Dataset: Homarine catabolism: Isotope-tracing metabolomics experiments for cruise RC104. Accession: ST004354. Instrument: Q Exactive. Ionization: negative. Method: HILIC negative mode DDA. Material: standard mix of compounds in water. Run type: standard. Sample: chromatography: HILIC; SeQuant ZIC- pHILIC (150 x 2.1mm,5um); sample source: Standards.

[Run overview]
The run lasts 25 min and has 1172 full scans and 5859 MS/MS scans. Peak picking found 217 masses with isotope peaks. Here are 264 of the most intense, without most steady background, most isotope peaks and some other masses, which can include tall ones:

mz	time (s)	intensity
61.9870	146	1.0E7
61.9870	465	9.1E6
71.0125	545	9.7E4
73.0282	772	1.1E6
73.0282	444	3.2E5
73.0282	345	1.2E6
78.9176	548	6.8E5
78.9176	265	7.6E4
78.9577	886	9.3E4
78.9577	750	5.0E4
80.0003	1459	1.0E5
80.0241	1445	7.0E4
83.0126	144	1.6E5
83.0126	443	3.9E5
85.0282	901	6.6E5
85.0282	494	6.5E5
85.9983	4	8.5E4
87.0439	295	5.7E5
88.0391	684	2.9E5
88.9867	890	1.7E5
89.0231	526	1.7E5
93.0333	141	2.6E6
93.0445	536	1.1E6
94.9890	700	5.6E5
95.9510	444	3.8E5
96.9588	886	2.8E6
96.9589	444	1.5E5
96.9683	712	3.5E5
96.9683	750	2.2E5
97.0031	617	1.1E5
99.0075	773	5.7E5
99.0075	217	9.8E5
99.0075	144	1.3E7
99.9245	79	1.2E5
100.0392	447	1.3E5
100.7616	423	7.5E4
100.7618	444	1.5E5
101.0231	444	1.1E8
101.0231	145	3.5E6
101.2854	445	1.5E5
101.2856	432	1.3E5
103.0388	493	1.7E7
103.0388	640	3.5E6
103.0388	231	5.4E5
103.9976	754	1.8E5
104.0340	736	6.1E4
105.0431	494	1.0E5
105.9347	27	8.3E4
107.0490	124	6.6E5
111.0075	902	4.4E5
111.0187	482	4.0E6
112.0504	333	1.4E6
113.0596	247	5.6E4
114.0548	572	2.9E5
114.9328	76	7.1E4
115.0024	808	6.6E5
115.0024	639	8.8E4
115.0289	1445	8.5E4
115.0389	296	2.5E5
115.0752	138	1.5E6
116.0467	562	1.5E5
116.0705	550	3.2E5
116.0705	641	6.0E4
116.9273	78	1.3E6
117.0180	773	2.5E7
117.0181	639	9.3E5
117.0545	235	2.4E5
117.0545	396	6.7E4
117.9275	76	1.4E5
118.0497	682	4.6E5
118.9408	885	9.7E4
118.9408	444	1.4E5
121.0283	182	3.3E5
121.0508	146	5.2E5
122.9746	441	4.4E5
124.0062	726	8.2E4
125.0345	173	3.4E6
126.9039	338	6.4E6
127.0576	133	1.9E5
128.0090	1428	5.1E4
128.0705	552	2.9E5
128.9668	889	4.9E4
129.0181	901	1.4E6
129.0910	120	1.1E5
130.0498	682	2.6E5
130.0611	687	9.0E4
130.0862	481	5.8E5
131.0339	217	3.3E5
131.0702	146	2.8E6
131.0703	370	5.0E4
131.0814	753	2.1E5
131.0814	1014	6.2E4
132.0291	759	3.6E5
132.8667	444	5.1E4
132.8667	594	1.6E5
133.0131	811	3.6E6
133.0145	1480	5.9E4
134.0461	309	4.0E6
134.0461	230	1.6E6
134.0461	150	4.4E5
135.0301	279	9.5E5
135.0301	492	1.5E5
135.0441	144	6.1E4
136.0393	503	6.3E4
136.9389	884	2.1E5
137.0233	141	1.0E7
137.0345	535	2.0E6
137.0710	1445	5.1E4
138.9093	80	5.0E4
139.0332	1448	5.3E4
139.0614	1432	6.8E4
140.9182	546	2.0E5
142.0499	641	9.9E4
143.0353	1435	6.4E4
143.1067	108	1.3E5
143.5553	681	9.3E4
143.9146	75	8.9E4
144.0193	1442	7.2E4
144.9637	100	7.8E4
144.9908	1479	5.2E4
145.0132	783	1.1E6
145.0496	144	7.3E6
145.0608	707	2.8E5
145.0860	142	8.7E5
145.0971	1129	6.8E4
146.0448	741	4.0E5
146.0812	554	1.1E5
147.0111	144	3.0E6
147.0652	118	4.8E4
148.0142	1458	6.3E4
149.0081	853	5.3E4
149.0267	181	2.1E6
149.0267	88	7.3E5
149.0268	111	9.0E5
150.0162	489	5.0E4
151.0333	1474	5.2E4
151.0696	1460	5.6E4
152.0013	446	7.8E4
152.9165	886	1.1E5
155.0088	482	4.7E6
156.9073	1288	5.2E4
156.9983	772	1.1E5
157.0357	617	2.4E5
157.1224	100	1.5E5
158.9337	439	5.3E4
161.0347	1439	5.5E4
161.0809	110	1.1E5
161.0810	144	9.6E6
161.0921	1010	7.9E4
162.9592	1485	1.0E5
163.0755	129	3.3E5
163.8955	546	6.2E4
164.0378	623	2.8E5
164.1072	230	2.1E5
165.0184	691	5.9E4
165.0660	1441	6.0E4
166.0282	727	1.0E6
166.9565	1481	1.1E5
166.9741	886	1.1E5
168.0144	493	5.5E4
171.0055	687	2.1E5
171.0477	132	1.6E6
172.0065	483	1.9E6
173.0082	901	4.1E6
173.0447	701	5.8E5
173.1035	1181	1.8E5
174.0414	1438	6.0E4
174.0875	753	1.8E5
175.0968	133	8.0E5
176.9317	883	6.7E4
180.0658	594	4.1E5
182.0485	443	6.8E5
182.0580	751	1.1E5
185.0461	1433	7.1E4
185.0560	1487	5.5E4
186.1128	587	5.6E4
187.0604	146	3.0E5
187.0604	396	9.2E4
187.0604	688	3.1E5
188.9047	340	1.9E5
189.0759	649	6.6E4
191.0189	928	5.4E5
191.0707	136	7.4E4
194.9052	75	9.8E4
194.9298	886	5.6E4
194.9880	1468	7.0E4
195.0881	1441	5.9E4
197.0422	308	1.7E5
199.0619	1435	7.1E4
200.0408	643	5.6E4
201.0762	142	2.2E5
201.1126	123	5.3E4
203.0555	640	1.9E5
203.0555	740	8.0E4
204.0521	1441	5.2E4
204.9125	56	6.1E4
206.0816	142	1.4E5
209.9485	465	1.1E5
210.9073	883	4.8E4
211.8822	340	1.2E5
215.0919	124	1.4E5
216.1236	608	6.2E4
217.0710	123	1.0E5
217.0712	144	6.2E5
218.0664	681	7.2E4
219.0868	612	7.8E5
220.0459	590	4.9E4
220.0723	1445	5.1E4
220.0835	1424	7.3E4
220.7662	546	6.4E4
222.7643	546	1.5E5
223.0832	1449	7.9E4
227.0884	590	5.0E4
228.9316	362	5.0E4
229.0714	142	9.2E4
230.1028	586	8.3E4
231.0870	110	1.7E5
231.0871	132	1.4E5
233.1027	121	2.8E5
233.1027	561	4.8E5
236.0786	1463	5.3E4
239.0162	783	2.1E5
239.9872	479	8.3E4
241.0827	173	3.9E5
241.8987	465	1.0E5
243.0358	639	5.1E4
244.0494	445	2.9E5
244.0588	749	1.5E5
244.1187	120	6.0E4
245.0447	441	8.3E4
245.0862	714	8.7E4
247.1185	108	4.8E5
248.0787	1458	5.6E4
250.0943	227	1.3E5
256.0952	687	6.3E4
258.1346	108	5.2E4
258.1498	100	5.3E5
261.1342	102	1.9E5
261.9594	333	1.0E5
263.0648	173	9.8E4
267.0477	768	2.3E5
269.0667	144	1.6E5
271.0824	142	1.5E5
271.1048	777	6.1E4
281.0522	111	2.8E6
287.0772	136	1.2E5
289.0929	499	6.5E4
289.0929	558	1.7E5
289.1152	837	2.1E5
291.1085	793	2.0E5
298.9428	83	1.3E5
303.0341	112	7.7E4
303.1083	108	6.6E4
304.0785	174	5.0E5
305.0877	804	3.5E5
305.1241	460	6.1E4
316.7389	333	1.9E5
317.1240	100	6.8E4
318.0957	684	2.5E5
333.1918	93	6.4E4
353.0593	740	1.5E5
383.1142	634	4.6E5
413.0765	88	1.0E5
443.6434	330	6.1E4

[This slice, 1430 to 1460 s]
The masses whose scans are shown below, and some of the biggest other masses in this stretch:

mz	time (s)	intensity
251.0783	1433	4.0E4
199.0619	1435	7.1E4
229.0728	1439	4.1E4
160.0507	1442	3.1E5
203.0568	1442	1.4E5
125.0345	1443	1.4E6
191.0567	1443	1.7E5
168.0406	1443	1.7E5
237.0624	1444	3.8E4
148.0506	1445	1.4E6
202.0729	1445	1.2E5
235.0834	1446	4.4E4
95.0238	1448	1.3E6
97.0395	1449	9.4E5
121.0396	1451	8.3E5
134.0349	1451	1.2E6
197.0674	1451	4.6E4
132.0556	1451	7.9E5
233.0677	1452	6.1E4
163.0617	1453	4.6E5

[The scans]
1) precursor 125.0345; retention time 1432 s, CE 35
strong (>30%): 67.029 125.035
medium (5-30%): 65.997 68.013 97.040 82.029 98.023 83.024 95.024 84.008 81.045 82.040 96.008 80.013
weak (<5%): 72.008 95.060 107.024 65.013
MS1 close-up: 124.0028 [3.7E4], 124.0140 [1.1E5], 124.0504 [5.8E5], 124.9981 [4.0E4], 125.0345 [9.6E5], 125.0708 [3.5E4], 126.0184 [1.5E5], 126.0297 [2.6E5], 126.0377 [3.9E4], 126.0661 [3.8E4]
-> Tentative composition C5H5N2O2-. The call may need more than this one scan. Estimated probability 0.72.
Assigned peaks: 125.035 = C5H5N2O2- precursor; 107.024 = C5H3N2O- (loss of H2O); 98.023 = C4H4NO2- (loss of HCN); 97.040 = C4H5N2O- (loss of CO); 96.008 = C4H2NO2- (loss of CH3N); 95.024 = C4H3N2O- (loss of CH2O); 84.008 = C3H2NO2- (loss of C2H3N); 83.024 = C3H3N2O- (loss of C2H2O); 82.029 = C4H4NO- (loss of HNCO); 81.045 = C4H5N2- (loss of CO2); 80.013 = C4H2NO- (loss of CH3NO); 72.008 = C2H2NO2- (loss of C3H3N); 68.013 = C3H2NO- (loss of C2H3NO); 67.029 = C3H3N2- (loss of C2H2O2); 65.997 = C3NO- (loss of C2H5NO); 65.013 = C3HN2- (loss of C2H4O2)

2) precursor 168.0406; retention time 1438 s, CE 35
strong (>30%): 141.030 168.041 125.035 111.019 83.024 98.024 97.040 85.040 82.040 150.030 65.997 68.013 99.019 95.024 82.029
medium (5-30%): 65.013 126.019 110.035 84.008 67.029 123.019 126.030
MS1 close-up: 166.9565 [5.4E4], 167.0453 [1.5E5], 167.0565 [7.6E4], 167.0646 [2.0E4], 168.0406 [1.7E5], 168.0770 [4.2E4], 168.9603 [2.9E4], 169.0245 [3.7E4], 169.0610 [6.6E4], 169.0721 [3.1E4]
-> Tentative composition C6H6N3O3-. Estimated probability 0.85.
Assigned peaks: 168.041 = C6H6N3O3- precursor; 150.030 = C6H4N3O2- (loss of H2O); 141.030 = C5H5N2O3- (loss of HCN); 126.030 = C4H4N3O2- (loss of C2H2O); 126.019 = C5H4NO3- (loss of CH2N2); 125.035 = C5H5N2O2- (loss of HNCO); 123.019 = C5H3N2O2- (loss of CH3NO); 111.019 = C4H3N2O2- (loss of C2H3NO); 110.035 = C4H4N3O- (loss of C2H2O2); 99.019 = C3H3N2O2- (loss of C3H3NO); 98.024 = C4H4NO2- (loss of C2H2N2O); 97.040 = C4H5N2O- (loss of C2HNO2); 95.024 = C4H3N2O- (loss of C2H3NO2); 85.040 = C3H5N2O- (loss of C3HNO2); 84.008 = C3H2NO2- (loss of C3H4N2O); 83.024 = C3H3N2O- (loss of C3H3NO2); 82.040 = C3H4N3- (loss of C3H2O3); 82.029 = C4H4NO- (loss of C2H2N2O2); 68.013 = C3H2NO-; 67.029 = C3H3N2-; 65.997 = C3NO-; 65.013 = C3HN2-

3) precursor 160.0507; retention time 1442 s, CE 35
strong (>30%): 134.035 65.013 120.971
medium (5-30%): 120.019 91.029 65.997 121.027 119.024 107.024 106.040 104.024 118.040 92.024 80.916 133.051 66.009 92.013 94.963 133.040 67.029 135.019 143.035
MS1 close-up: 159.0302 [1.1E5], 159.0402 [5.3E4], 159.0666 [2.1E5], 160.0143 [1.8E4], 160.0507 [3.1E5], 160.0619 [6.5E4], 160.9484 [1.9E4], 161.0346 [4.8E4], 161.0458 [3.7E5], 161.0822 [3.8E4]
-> Precursor loses C2H2O to 118.040. Small ions: 91.029 C5H3N2-, 67.029 C3H3N2-.

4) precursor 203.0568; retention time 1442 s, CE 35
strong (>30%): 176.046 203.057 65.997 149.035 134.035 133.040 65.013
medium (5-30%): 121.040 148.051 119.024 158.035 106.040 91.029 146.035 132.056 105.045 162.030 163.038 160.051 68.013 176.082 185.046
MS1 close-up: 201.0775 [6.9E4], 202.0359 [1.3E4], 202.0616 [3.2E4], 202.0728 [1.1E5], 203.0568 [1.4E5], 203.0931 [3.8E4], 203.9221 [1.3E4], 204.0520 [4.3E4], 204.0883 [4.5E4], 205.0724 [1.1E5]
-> Candidate ion formulas, none certain: C9H7N4O2- 0.79. Under C9H7N4O2-: assigned ions: 185.046 C9H5N4O-, 176.046 C8H6N3O2-, 162.030 C7H4N3O2-, 160.051 C8H6N3O-, 149.035 C7H5N2O2-, 148.051 C7H6N3O-, 146.035 C7H4N3O-, 134.035 C6H4N3O-, 133.040 C7H5N2O-, 132.056 C7H6N3-, 121.040 C6H5N2O-, 106.040 C5H4N3-, 105.045 C6H5N2-, 91.029 C5H3N2-, 68.013 C3H2NO-, 65.997 C3NO-, 65.013 C3HN2-.

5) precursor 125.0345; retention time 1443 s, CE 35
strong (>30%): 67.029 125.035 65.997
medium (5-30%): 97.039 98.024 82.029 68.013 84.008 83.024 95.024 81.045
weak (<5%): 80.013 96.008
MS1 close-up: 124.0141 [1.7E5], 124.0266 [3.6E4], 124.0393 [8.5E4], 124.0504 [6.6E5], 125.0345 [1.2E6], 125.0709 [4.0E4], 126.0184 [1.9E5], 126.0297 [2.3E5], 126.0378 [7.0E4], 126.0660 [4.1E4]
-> Tentative composition C5H5N2O2-. This ion alone may not settle the call. Estimated probability 0.75.
Assigned peaks: 125.035 = C5H5N2O2- precursor; 98.024 = C4H4NO2- (loss of HCN); 97.039 = C4H5N2O- (loss of CO); 96.008 = C4H2NO2- (loss of CH3N); 95.024 = C4H3N2O- (loss of CH2O); 84.008 = C3H2NO2- (loss of C2H3N); 83.024 = C3H3N2O- (loss of C2H2O); 82.029 = C4H4NO- (loss of HNCO); 81.045 = C4H5N2- (loss of CO2); 80.013 = C4H2NO- (loss of CH3NO); 68.013 = C3H2NO- (loss of C2H3NO); 67.029 = C3H3N2- (loss of C2H2O2); 65.997 = C3NO- (loss of C2H5NO)

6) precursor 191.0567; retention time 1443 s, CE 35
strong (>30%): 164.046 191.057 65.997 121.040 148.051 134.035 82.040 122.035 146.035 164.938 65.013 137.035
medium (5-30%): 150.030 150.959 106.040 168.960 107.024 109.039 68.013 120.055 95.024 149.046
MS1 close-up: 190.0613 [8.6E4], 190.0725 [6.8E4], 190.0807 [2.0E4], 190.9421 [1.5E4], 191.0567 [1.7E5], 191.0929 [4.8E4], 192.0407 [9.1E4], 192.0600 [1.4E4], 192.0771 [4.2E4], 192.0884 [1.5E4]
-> Tentative composition C8H7N4O2-. This ion alone may not settle the call. Estimated probability 0.75.
Assigned peaks: 191.057 = C8H7N4O2- precursor; 164.046 = C7H6N3O2- (loss of HCN); 150.030 = C6H4N3O2- (loss of C2H3N); 149.046 = C6H5N4O- (loss of C2H2O); 148.051 = C7H6N3O- (loss of HNCO); 146.035 = C7H4N3O- (loss of CH3NO); 137.035 = C6H5N2O2- (loss of C2H2N2); 134.035 = C6H4N3O- (loss of C2H3NO); 122.035 = C5H4N3O- (loss of C3H3NO); 121.040 = C6H5N2O- (loss of C2H2N2O); 120.055 = C6H6N3- (loss of C2HNO2); 109.039 = C5H5N2O- (loss of C3H2N2O); 107.024 = C5H3N2O- (loss of C3H4N2O); 106.040 = C5H4N3- (loss of C3H3NO2); 95.024 = C4H3N2O- (loss of C4H4N2O); 82.040 = C3H4N3-; 68.013 = C3H2NO-; 65.997 = C3NO-; 65.013 = C3HN2-

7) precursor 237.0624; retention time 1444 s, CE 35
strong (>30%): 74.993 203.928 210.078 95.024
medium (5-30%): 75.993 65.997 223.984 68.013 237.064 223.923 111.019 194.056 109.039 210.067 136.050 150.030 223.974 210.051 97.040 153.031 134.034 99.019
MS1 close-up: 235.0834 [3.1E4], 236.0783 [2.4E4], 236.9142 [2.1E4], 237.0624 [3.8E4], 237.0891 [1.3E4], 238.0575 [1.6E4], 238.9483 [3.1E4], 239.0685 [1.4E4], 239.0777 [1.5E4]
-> Precursor loses HNCO to 194.056. Small ions: 109.039 C5H5N2O-, 99.019 C3H3N2O2-, 97.040 C4H5N2O-, 95.024 C4H3N2O-, 68.013 C3H2NO-.

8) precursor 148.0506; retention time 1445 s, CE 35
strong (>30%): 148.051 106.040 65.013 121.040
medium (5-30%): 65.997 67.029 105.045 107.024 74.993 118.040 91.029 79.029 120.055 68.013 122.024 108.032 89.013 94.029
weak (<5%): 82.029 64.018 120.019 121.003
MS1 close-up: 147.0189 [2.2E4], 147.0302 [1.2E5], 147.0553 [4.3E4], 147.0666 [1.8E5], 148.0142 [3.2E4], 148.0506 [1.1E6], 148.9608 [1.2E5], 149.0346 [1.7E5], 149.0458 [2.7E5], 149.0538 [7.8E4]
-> Tentative composition C7H6N3O-. May be an in-source fragment. Estimated probability 0.67.
Assigned peaks: 148.051 = C7H6N3O- precursor; 121.040 = C6H5N2O- (loss of HCN); 120.055 = C6H6N3- (loss of CO); 118.040 = C6H4N3- (loss of CH2O); 108.032 = C5H4N2O-•; 107.024 = C5H3N2O- (loss of C2H3N); 106.040 = C5H4N3- (loss of C2H2O); 105.045 = C6H5N2- (loss of HNCO); 94.029 = C5H4NO- (loss of C2H2N2); 91.029 = C5H3N2- (loss of C2H3NO); 82.029 = C4H4NO- (loss of C3H2N2); 79.029 = C4H3N2- (loss of C3H3NO); 68.013 = C3H2NO- (loss of C4H4N2); 67.029 = C3H3N2- (loss of C4H3NO); 65.997 = C3NO- (loss of C4H6N2); 65.013 = C3HN2- (loss of C4H5NO); 64.018 = C4H2N- (loss of C3H4N2O)

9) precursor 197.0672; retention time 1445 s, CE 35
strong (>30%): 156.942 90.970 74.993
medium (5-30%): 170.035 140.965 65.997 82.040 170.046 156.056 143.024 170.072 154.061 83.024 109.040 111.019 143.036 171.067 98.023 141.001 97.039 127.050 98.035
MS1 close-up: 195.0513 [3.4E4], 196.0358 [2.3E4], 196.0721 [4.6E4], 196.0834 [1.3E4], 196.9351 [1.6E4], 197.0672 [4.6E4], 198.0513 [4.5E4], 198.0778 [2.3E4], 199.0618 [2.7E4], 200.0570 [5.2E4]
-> Precursor loses HNCO to 154.061. Small ions: 109.040 C5H5N2O-, 98.023 C4H4NO2-, 97.039 C4H5N2O-, 83.024 C3H3N2O-.

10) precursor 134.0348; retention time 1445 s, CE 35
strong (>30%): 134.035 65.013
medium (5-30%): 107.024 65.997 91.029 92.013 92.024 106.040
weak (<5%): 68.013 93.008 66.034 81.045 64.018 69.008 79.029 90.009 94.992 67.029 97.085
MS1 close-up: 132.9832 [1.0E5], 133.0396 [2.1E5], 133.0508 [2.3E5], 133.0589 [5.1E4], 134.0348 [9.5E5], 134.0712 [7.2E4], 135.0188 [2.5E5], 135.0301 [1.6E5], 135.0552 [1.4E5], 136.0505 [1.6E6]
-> Tentative composition C6H4N3O-. May be an in-source fragment. Estimated probability 0.73.
Assigned peaks: 134.035 = C6H4N3O- precursor; 107.024 = C5H3N2O- (loss of HCN); 106.040 = C5H4N3- (loss of CO); 93.008 = C4HN2O- (loss of C2H3N); 92.024 = C4H2N3- (loss of C2H2O); 91.029 = C5H3N2- (loss of HNCO); 90.009 = C4N3- (loss of C2H4O); 79.029 = C4H3N2- (loss of C2HNO); 69.008 = C2HN2O- (loss of C4H3N); 68.013 = C3H2NO- (loss of C3H2N2); 67.029 = C3H3N2- (loss of C3HNO); 66.034 = C4H4N- (loss of C2N2O); 65.997 = C3NO- (loss of C3H4N2); 65.013 = C3HN2- (loss of C3H3NO); 64.018 = C4H2N- (loss of C2H2N2O)

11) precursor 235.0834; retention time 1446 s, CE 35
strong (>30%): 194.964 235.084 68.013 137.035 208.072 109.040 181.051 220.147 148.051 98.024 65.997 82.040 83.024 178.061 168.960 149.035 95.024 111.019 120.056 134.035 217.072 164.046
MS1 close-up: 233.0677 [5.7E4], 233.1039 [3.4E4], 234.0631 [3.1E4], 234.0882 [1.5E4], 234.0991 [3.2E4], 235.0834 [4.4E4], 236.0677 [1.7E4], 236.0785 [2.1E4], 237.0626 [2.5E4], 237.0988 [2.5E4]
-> Precursor loses 3 H2O to 181.051. Small ions: 111.019 C4H3N2O2-, 98.024 C4H4NO2-, 95.024 C4H3N2O-, 83.024 C3H3N2O-, 68.013 C3H2NO-.

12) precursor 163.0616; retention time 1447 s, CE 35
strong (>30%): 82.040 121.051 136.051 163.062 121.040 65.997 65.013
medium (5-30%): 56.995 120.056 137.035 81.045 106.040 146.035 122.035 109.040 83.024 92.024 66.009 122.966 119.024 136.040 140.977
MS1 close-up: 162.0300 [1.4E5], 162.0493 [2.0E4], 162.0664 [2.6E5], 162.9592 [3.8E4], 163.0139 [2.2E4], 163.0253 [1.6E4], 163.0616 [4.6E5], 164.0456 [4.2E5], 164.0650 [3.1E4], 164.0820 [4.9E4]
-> Tentative composition C7H7N4O-. The call may need more than this one scan. Estimated probability 0.79.
Candidates for C7H8N4O [M-H]-, with the chance of each: 2,5-dimethyl-1H-[1,2,4]triazolo[1,5-a]pyrimidin-7-one, Cc1cc(=O)n2[nH]c(C)nc2n1 7%; N-(4-cyano-1-methylpyrazol-5-yl)acetamide, CC(=O)Nc1c(C#N)cnn1C 3%; something else 90%
Assigned peaks: 163.062 = C7H7N4O- precursor; 146.035 = C7H4N3O- (loss of NH3); 136.051 = C6H6N3O- (loss of HCN); 122.035 = C5H4N3O- (loss of C2H3N); 121.051 = C5H5N4- (loss of C2H2O); 121.040 = C6H5N2O- (loss of CH2N2); 120.056 = C6H6N3- (loss of HNCO); 109.040 = C5H5N2O- (loss of C2H2N2); 106.040 = C5H4N3- (loss of C2H3NO); 92.024 = C4H2N3- (loss of C3H5NO); 83.024 = C3H3N2O- (loss of C4H4N2); 82.040 = C3H4N3- (loss of C4H3NO); 81.045 = C4H5N2- (loss of C3H2N2O); 65.997 = C3NO- (loss of C4H7N3); 65.013 = C3HN2- (loss of C4H6N2O)

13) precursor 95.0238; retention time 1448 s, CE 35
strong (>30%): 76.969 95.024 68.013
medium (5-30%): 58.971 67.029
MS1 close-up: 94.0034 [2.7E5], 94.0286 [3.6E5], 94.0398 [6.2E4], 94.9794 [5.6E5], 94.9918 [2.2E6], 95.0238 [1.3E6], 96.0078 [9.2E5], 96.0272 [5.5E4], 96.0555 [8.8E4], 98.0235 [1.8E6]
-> Precursor loses HCN to 68.013. Small ions: 68.013 C3H2NO-, 67.029 C3H3N2-. The spectrum may be mixed.

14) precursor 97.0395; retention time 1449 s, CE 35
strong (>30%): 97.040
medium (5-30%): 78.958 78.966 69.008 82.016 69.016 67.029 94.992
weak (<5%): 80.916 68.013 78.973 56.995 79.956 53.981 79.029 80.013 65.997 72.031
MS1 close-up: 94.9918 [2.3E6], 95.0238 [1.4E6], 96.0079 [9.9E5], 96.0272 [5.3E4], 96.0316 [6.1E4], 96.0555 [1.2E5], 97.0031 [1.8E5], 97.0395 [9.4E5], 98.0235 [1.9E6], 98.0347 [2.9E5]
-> Precursor loses C2H4 to 69.008, CH2O to 67.029. Small ions: 80.013 C4H2NO-, 79.029 C4H3N2-, 69.008 C2HN2O-, 68.013 C3H2NO-, 67.029 C3H3N2-.

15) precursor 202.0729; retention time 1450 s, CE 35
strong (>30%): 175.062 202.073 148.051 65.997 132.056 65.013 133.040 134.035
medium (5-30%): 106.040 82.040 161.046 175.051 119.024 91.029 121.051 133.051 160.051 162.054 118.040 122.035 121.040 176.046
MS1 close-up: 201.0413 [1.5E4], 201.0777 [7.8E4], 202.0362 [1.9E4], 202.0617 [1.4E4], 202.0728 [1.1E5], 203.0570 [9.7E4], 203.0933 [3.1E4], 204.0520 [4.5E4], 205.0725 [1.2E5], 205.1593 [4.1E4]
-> Tentative composition C9H8N5O-. Estimated probability 0.64.
Assigned peaks: 202.073 = C9H8N5O- precursor; 175.062 = C8H7N4O- (loss of HCN); 162.054 = C7H6N4O-•; 161.046 = C7H5N4O- (loss of C2H3N); 160.051 = C8H6N3O- (loss of CH2N2); 148.051 = C7H6N3O- (loss of C2H2N2); 134.035 = C6H4N3O- (loss of C3H4N2); 133.051 = C6H5N4- (loss of C3H3NO); 133.040 = C7H5N2O- (loss of C2H3N3); 132.056 = C7H6N3- (loss of C2H2N2O); 122.035 = C5H4N3O- (loss of C4H4N2); 121.051 = C5H5N4- (loss of C4H3NO); 121.040 = C6H5N2O- (loss of C3H3N3); 118.040 = C6H4N3- (loss of C3H4N2O); 106.040 = C5H4N3- (loss of C4H4N2O); 91.029 = C5H3N2-; 82.040 = C3H4N3-; 65.997 = C3NO-; 65.013 = C3HN2-

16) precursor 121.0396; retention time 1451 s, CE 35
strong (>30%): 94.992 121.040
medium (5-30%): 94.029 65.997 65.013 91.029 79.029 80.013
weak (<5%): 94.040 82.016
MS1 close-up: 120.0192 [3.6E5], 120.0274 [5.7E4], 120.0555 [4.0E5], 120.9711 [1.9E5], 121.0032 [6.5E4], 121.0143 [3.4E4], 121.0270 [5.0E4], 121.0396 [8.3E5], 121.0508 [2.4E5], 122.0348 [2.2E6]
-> Precursor loses HCN to 94.029, CH2O to 91.029. Small ions: 91.029 C5H3N2-, 80.013 C4H2NO-, 79.029 C4H3N2-.

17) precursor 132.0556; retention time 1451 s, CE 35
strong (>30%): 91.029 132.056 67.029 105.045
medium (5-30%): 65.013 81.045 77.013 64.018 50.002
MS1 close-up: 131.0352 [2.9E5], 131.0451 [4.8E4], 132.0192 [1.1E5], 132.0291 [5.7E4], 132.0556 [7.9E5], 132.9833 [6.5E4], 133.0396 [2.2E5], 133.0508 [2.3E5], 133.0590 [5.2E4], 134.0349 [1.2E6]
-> Tentative composition C7H6N3-. The call may need more than this one scan. Estimated probability 0.68.
Assigned peaks: 132.056 = C7H6N3- precursor; 105.045 = C6H5N2- (loss of HCN); 91.029 = C5H3N2- (loss of C2H3N); 77.013 = C4HN2- (loss of C3H5N); 67.029 = C3H3N2- (loss of C4H3N); 65.013 = C3HN2- (loss of C4H5N); 64.018 = C4H2N- (loss of C3H4N2); 50.002 = C3N- (loss of C4H6N2)

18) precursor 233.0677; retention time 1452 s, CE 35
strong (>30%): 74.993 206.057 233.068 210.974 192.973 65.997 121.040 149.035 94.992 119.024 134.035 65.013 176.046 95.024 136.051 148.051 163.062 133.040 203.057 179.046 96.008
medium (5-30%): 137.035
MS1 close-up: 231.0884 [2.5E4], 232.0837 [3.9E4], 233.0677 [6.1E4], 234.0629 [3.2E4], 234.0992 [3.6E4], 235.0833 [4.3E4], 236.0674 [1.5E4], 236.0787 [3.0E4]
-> Small ions: 96.008 C4H2NO2-, 95.024 C4H3N2O-.

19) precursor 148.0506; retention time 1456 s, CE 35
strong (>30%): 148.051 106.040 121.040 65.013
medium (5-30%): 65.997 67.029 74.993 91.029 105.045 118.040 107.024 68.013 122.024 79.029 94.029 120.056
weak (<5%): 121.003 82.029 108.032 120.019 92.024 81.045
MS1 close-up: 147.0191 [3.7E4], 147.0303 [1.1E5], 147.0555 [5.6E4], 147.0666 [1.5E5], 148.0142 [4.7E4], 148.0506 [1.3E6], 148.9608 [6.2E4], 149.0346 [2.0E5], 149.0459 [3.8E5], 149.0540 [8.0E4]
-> Tentative composition C7H6N3O-. The call may need more than this one scan. Estimated probability 0.73.
Candidates for C7H7N3O [M-H]-, with the chance of each: 4-amino-6-methyl-2-oxo-1H-pyridine-3-carbonitrile, Cc1cc(N)c(C#N)c(=O)[nH]1 11%; something else 89%
Assigned peaks: 148.051 = C7H6N3O- precursor; 121.040 = C6H5N2O- (loss of HCN); 120.056 = C6H6N3- (loss of CO); 118.040 = C6H4N3- (loss of CH2O); 107.024 = C5H3N2O- (loss of C2H3N); 106.040 = C5H4N3- (loss of C2H2O); 105.045 = C6H5N2- (loss of HNCO); 94.029 = C5H4NO- (loss of C2H2N2); 92.024 = C4H2N3- (loss of C3H4O); 91.029 = C5H3N2- (loss of C2H3NO); 82.029 = C4H4NO- (loss of C3H2N2); 81.045 = C4H5N2- (loss of C3HNO); 79.029 = C4H3N2- (loss of C3H3NO); 68.013 = C3H2NO- (loss of C4H4N2); 67.029 = C3H3N2- (loss of C4H3NO); 65.997 = C3NO- (loss of C4H6N2); 65.013 = C3HN2- (loss of C4H5NO)

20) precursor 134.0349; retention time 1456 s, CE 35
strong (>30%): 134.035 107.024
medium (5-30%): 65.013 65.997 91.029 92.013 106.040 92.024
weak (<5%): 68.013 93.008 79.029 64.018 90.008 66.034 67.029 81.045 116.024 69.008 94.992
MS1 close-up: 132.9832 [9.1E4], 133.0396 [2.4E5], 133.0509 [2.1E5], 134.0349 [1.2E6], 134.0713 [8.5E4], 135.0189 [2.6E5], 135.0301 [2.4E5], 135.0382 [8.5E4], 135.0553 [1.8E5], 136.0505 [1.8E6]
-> Precursor ion composition C6H4N3O-; no structure assigned.
Assigned peaks: 134.035 = C6H4N3O- precursor; 107.024 = C5H3N2O- (loss of HCN); 106.040 = C5H4N3- (loss of CO); 93.008 = C4HN2O- (loss of C2H3N); 92.024 = C4H2N3- (loss of C2H2O); 91.029 = C5H3N2- (loss of HNCO); 90.008 = C4N3- (loss of C2H4O); 79.029 = C4H3N2- (loss of C2HNO); 69.008 = C2HN2O- (loss of C4H3N); 68.013 = C3H2NO- (loss of C3H2N2); 67.029 = C3H3N2- (loss of C3HNO); 66.034 = C4H4N- (loss of C2N2O); 65.997 = C3NO- (loss of C3H4N2); 65.013 = C3HN2- (loss of C3H3NO); 64.018 = C4H2N- (loss of C2H2N2O)

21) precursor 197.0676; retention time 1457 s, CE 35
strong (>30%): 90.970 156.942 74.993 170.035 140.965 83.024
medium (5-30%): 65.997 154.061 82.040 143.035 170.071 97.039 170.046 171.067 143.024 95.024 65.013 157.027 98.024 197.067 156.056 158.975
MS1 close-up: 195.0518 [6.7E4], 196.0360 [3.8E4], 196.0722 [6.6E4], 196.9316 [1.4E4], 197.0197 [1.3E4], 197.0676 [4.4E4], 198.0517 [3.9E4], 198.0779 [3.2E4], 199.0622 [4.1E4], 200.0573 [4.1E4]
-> Precursor loses HNCO to 154.061, 3 H2O to 143.035. Small ions: 98.024 C4H4NO2-, 97.039 C4H5N2O-, 95.024 C4H3N2O-, 83.024 C3H3N2O-.

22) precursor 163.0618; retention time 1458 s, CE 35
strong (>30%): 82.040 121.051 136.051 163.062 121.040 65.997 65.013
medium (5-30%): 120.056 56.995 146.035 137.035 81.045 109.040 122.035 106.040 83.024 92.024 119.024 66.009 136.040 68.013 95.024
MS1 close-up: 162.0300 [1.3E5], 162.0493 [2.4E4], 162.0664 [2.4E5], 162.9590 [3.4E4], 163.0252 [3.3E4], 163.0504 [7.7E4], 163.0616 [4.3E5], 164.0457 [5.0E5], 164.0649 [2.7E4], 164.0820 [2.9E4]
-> Tentative composition C7H7N4O-. The call may need more than this one scan. Estimated probability 0.77.
Candidates for C7H8N4O [M-H]-, with the chance of each: 2,5-dimethyl-1H-[1,2,4]triazolo[1,5-a]pyrimidin-7-one, Cc1cc(=O)n2[nH]c(C)nc2n1 7%; N-(4-cyano-1-methylpyrazol-5-yl)acetamide, CC(=O)Nc1c(C#N)cnn1C 3%; something else 90%
Assigned peaks: 163.062 = C7H7N4O- precursor; 146.035 = C7H4N3O- (loss of NH3); 136.051 = C6H6N3O- (loss of HCN); 122.035 = C5H4N3O- (loss of C2H3N); 121.051 = C5H5N4- (loss of C2H2O); 121.040 = C6H5N2O- (loss of CH2N2); 120.056 = C6H6N3- (loss of HNCO); 109.040 = C5H5N2O- (loss of C2H2N2); 106.040 = C5H4N3- (loss of C2H3NO); 95.024 = C4H3N2O- (loss of C3H4N2); 92.024 = C4H2N3- (loss of C3H5NO); 83.024 = C3H3N2O- (loss of C4H4N2); 82.040 = C3H4N3- (loss of C4H3NO); 81.045 = C4H5N2- (loss of C3H2N2O); 68.013 = C3H2NO- (loss of C4H5N3); 65.997 = C3NO- (loss of C4H7N3); 65.013 = C3HN2- (loss of C4H6N2O)

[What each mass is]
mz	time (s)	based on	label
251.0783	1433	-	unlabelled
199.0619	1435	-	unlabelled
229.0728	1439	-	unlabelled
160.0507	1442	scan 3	unlabelled
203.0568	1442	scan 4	unlabelled
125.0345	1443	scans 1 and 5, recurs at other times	tentatively C5H5N2O2- (perhaps background, or a peak's tail)
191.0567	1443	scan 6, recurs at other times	tentatively C8H7N4O2- (perhaps background, or a peak's tail)
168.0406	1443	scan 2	tentatively C6H6N3O3-
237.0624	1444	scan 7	unlabelled
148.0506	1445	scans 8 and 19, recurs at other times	tentatively C7H6N3O- (perhaps background, or a peak's tail)
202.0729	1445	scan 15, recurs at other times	tentatively C9H8N5O- (perhaps background, or a peak's tail)
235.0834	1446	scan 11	unlabelled
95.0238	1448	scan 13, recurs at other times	unlabelled (perhaps background, or a peak's tail)
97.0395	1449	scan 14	unlabelled
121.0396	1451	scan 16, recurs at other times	unlabelled (perhaps background, or a peak's tail)
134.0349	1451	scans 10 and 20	tentatively C6H4N3O-
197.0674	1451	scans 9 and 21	unlabelled
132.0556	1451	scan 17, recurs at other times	tentatively C7H6N3- (perhaps background, or a peak's tail)
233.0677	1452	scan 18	unlabelled
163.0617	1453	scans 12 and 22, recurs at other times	tentatively C7H7N4O- (perhaps background, or a peak's tail)